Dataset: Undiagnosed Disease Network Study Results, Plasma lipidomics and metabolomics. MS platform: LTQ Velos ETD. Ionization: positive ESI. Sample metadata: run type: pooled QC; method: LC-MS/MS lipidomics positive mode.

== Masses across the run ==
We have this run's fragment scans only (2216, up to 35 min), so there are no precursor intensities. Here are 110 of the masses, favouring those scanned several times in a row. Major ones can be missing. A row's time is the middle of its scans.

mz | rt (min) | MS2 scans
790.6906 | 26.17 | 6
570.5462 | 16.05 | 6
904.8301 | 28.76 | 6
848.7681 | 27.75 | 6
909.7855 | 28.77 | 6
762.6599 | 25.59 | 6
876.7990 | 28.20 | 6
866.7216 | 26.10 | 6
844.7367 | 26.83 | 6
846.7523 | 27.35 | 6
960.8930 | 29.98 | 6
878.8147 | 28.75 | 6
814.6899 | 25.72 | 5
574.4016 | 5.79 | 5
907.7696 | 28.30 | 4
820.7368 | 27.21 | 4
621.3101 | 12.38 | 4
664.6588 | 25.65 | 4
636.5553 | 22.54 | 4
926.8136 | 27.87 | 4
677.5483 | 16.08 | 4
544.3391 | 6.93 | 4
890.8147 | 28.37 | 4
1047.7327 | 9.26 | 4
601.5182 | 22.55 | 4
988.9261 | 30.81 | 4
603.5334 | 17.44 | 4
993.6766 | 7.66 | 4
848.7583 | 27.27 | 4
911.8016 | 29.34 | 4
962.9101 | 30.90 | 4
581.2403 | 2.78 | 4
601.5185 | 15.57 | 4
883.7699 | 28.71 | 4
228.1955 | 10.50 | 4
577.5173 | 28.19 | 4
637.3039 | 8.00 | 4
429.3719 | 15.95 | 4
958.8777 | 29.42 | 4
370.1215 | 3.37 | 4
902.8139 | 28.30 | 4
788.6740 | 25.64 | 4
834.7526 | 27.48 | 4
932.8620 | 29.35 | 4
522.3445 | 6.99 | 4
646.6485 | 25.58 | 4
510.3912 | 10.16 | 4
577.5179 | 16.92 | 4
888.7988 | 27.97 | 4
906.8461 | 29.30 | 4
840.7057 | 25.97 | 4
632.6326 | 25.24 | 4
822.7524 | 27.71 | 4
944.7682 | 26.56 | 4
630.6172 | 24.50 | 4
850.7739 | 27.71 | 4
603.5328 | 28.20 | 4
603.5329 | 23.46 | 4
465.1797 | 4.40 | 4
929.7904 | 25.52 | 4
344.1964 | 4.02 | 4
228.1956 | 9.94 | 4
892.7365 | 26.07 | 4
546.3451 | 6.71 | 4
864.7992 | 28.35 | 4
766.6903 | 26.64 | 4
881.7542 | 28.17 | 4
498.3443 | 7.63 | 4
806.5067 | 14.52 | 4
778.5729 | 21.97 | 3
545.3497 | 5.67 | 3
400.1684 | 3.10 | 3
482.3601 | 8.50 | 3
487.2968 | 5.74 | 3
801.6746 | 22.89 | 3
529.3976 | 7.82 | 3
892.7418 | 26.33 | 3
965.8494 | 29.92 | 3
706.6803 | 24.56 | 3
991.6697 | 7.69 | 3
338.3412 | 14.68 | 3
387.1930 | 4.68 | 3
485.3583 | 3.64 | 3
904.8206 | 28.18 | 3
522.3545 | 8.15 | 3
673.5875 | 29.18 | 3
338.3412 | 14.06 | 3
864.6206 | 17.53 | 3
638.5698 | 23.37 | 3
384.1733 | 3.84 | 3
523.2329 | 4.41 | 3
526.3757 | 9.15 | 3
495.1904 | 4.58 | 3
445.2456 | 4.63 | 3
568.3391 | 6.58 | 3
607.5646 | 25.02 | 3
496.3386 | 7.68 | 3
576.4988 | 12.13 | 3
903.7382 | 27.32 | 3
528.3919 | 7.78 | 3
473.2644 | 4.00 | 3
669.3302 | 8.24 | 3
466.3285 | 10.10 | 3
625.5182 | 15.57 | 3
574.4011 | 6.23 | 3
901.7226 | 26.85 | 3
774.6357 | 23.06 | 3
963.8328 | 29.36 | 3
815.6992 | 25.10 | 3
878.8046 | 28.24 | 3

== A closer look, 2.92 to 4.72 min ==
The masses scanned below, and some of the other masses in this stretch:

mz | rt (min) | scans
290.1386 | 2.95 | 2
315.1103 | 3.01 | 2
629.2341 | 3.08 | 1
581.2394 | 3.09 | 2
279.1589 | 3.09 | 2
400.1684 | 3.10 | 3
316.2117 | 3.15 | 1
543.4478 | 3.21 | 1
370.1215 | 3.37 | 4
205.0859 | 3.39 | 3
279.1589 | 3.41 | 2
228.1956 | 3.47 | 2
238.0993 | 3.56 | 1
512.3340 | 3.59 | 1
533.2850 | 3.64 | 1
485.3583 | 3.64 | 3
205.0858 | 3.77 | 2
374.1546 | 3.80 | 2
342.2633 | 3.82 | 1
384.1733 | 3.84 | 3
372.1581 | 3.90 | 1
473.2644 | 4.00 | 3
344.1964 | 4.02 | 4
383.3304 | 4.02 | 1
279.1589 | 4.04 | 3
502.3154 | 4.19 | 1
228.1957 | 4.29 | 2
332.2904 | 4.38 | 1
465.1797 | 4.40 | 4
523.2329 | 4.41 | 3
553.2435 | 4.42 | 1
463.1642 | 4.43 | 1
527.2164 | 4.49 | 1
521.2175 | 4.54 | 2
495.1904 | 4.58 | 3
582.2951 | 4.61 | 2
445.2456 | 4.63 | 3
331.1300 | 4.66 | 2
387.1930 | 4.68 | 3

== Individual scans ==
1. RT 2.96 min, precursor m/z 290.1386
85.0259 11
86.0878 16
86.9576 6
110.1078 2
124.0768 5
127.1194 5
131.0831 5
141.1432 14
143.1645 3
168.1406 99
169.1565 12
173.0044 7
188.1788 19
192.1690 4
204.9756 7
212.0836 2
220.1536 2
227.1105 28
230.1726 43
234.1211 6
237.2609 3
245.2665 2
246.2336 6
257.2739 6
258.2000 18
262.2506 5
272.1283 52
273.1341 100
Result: Ion formula probably C16H20NO4+. This scan alone may not settle the call. Some main peaks are unassigned, so the spectrum may be mixed.

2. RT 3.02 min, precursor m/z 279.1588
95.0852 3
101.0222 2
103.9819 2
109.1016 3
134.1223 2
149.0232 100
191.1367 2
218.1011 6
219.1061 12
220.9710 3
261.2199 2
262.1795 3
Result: Likely formula C16H22O4 ([M+H]+, ion C16H23O4+). Class: Benzene and substituted derivatives.
Peaks:
  149.0232 = C8H5O3+

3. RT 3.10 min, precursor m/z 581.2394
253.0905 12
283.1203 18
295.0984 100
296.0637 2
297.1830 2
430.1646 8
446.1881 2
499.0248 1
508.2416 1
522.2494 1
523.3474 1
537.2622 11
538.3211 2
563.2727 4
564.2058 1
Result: Ion formula probably C33H33N4O6+. This scan alone may not settle the call.
Peaks:
  283.1203 = C17H17NO3+•
  295.0984 = C19H11N4+
  430.1646 = C26H24NO5+

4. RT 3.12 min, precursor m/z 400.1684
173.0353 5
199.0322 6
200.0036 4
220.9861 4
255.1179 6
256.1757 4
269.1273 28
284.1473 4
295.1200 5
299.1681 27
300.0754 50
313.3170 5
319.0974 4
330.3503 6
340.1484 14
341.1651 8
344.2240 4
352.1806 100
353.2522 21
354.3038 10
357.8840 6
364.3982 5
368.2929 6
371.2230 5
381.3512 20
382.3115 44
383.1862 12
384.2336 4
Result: The ion is C21H26N3O3S+. This scan alone may not settle the call.

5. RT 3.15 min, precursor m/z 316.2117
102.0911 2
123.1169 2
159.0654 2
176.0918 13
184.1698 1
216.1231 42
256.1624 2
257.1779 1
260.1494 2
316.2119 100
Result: Tentatively COC(=O)CCC(=O)OCCN1C(C)(C)CC(O)CC1(C)C (C16H29NO5, [M+H]+).
Peaks:
  102.0911 = C5H12NO+
  159.0654 = C7H11O4+
  176.0918 = C7H14NO4+
  216.1231 = C10H18NO4+
  316.2119 = precursor
Candidates for C16H29NO5 [M+H]+, with the chance of each:
  COC(=O)CCC(=O)OCCN1C(C)(C)CC(O)CC1(C)C, p=64%
  C=C(CC(=O)OC)OOCCN1C(C)(C)CC(O)CC1(C)C, p=6%
  COC(=O)CCC(=O)OCCN1C(C)(C)CCC(O)C1(C)C, p=3%
  other, p=27%

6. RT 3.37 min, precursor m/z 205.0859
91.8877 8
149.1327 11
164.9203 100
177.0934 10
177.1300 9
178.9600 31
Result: Likely inorganic or metal-containing ion.

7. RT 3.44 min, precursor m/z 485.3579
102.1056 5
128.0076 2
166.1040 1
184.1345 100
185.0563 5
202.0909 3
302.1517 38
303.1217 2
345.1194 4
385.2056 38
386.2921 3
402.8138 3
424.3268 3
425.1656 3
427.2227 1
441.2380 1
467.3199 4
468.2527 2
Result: The ion is C26H49N2O6+. This scan alone may not settle the call.

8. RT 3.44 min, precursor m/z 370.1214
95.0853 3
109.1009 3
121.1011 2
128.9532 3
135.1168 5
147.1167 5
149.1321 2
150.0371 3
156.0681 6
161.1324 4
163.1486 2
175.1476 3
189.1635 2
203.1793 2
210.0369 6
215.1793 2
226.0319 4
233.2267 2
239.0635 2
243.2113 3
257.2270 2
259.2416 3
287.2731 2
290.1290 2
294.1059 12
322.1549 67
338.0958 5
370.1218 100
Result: Formula candidates: C19H20N3O3S+ 0.84. The first would be C19H19N3O3S as [M+H]+. If C19H20N3O3S+: fragments: 338.0958 C18H16N3O2S+, 322.1549 C19H20N3O2+, 294.1059 C17H16N3S+, 226.0319 C13H8NOS+, 210.0369 C13H8NS+, 150.0371 C8H8NS+, 147.1167 C11H15+, 135.1168 C10H15+, 109.1009 C8H13+, 95.0853 C7H11+.

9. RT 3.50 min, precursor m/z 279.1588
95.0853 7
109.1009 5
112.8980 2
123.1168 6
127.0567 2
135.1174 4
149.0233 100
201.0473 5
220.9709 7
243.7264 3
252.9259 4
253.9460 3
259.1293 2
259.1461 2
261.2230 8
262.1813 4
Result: Likely formula C16H22O4 ([M+H]+, ion C16H23O4+). Class: Benzene and substituted derivatives. This scan alone may not settle the call.
Peaks:
  95.0853 = C7H11+
  109.1009 = C8H13+
  123.1168 = C9H15+
  135.1174 = C10H15+
  149.0233 = C8H5O3+
Candidates for C16H22O4 [M+H]+, with the chance of each:
  Dibutyl phthalate, CCCCOC(=O)c1ccccc1C(=O)OCCCC, p=10%
  Diisobutyl phthalate, CC(C)COC(=O)c1ccccc1C(=O)OCC(C)C, p=3%
  other, p=87%

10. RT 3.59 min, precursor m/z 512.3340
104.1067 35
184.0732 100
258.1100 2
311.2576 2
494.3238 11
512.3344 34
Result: A weak lead: LPC 16:0;O, C24H50NO8P, [M+H]+.
Peaks:
  104.1067 = C5H14NO+
  184.0732 = C5H15NO4P+
  494.3238 = C24H49NO7P+ (loss of H2O)
  512.3344 = precursor

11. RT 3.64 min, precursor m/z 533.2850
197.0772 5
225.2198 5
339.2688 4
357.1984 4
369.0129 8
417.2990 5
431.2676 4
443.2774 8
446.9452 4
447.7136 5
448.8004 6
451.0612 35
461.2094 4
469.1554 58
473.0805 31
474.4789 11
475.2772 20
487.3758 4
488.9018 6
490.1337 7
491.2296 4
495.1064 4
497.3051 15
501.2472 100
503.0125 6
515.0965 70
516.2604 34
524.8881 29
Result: Ion formula probably C28H41N2O8+. Some main peaks are unassigned, so the spectrum may be mixed.

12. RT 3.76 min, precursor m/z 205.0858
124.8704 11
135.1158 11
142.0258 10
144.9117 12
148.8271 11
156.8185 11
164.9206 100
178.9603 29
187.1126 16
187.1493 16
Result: Ion formula probably C12H13O3+. This scan alone may not settle the call.

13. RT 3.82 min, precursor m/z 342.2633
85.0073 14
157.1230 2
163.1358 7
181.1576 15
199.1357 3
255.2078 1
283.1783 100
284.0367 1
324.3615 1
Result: Ion formula probably C19H36NO4+. This scan alone may not settle the call.

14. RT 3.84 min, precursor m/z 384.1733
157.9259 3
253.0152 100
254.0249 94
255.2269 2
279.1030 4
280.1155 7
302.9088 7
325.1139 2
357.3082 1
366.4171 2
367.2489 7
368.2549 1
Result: Ion formula probably C21H26N3O2S+. This scan alone may not settle the call.

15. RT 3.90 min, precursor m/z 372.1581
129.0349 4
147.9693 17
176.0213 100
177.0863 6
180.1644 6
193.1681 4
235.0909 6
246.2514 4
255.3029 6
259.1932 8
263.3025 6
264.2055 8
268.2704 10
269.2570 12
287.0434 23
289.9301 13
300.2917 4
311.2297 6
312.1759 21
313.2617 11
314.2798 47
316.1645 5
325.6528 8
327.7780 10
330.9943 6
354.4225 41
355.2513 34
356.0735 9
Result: The ion is C19H23ClN5O+. This scan alone may not settle the call. Some main peaks are unassigned, so the spectrum may be mixed.

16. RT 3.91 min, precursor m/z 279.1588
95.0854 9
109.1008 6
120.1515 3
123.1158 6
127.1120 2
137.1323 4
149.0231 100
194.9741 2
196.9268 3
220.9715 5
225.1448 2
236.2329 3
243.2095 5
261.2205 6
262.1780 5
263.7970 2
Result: Likely formula C16H22O4 ([M+H]+, ion C16H23O4+). Class: Benzene and substituted derivatives. This scan alone may not settle the call.
Peaks:
  95.0854 = C7H11+
  109.1008 = C8H13+
  123.1158 = C9H15+
  149.0231 = C8H5O3+
Candidates for C16H22O4 [M+H]+, with the chance of each:
  Dibutyl phthalate, CCCCOC(=O)c1ccccc1C(=O)OCCCC, p=8%
  Diisobutyl phthalate, CC(C)COC(=O)c1ccccc1C(=O)OCC(C)C, p=3%
  Octyl hydrogen phthalate, CCCCCCCCOC(=O)c1ccccc1C(=O)O, p=3%
  other, p=86%

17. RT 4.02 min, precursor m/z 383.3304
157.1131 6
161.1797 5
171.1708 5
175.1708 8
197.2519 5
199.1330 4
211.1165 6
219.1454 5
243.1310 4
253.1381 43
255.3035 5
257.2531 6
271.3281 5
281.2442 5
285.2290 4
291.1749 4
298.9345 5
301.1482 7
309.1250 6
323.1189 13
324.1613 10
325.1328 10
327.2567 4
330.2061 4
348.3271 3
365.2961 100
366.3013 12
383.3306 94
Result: Ion formula probably C27H43O+. This scan alone may not settle the call. Some main peaks are unassigned, so the spectrum may be mixed.

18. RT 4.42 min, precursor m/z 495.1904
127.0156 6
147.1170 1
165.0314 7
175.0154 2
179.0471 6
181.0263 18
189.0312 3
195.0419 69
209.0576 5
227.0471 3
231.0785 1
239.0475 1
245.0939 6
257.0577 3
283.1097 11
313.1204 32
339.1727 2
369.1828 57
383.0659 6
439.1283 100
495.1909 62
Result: Neutral losses: C4H8 to 439.1283. Formula candidates: C21H37O9P2+ 0.61. The first would be C21H36O9P2 as [M+H]+. If C21H37O9P2+: assigned product ions: 439.1283 C17H29O9P2+, 383.0659 C13H21O9P2+, 369.1828 C19H30O5P+, 313.1204 C15H22O5P+, 283.1097 C14H20O4P+, 245.0939 C11H18O4P+, 209.0576 C7H14O5P+, 195.0419 C6H12O5P+, 181.0263 C5H10O5P+, 179.0471 C6H12O4P+, 165.0314 C5H10O4P+, 127.0156 C2H8O4P+.

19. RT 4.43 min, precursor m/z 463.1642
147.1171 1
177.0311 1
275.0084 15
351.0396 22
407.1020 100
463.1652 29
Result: Neutral losses: C4H8 to 407.1020. Formula candidates: C29H23N2O4+ 0.65. The first would be C29H22N2O4 as [M+H]+.

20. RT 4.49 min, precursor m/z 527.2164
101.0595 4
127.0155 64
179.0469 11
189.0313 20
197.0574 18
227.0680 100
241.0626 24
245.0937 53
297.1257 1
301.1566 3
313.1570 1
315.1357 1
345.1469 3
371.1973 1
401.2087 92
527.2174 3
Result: Likely formula C22H40O10P2 ([M+H]+, ion C22H41O10P2+).
Peaks:
  101.0595 = C5H9O2+
  127.0155 = C2H8O4P+
  179.0469 = C6H12O4P+
  189.0313 = C7H10O4P+
  197.0574 = C6H14O5P+
  227.0680 = C7H16O6P+
  241.0626 = C11H14O4P+
  245.0937 = C11H18O4P+
  401.2087 = C20H34O6P+
  527.2174 = precursor
Candidates for C22H40O10P2 [M+H]+, with the chance of each:
  COP(=O)(OC)OCC(CO)(CO)COP(=O)(OC)Oc1ccc(C(C)(C)C)cc1C(C)(C)C (in silico), p=14%
  other, p=86%

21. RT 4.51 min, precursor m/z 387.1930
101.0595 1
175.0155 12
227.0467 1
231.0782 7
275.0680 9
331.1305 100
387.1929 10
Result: Neutral losses: C4H8 to 331.1305. Formula candidates: C19H32O6P+ 0.18.

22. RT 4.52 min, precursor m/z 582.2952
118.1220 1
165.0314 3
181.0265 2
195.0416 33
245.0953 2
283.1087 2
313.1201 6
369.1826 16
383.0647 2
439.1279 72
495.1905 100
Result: Formula candidates: C26H50NO9P2+ 0.14.

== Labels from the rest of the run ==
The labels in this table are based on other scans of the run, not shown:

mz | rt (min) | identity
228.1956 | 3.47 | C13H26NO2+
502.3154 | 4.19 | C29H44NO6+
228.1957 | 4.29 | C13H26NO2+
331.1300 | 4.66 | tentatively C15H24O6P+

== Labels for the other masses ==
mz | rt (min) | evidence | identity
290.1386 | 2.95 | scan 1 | tentatively C16H20NO4+ (the spectrum may be mixed)
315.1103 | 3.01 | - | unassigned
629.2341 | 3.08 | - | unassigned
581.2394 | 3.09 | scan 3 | tentatively C33H33N4O6+
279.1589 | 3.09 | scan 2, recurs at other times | probably C16H22O4 [M+H]+ (perhaps background, or a peak's tail)
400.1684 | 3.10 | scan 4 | probably C21H26N3O3S+
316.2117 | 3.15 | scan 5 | tentatively COC(=O)CCC(=O)OCCN1C(C)(C)CC(O)CC1(C)C, C16H29NO5 [M+H]+, usually a lab contaminant
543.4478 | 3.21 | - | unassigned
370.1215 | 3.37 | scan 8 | unassigned
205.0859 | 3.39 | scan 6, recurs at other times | probably an inorganic or metal-containing ion (perhaps background, or a peak's tail)
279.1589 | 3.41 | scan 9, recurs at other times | probably C16H22O4 [M+H]+ (perhaps background, or a peak's tail)
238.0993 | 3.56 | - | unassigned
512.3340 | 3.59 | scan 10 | tentatively LPC 16:0;O, C24H50NO8P [M+H]+
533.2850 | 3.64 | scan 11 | tentatively C28H41N2O8+ (the spectrum may be mixed)
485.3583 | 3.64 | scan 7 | probably C26H49N2O6+
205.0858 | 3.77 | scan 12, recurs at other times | tentatively C12H13O3+ (perhaps background, or a peak's tail)
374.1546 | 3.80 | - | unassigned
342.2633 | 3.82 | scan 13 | tentatively C19H36NO4+
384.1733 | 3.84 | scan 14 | tentatively C21H26N3O2S+
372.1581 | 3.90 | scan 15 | probably C19H23ClN5O+ (the spectrum may be mixed)
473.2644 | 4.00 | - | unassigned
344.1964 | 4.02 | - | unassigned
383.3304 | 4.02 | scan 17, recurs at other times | tentatively C27H43O+ (the spectrum may be mixed) (perhaps background, or a peak's tail)
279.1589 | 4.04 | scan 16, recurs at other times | probably C16H22O4 [M+H]+ (perhaps background, or a peak's tail)
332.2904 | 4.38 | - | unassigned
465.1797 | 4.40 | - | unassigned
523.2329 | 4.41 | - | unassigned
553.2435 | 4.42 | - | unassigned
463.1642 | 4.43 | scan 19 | unassigned
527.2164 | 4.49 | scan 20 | probably C22H40O10P2 [M+H]+
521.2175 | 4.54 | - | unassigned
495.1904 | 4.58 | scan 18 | unassigned
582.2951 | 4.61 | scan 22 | unassigned
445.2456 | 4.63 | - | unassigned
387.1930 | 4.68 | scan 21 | unassigned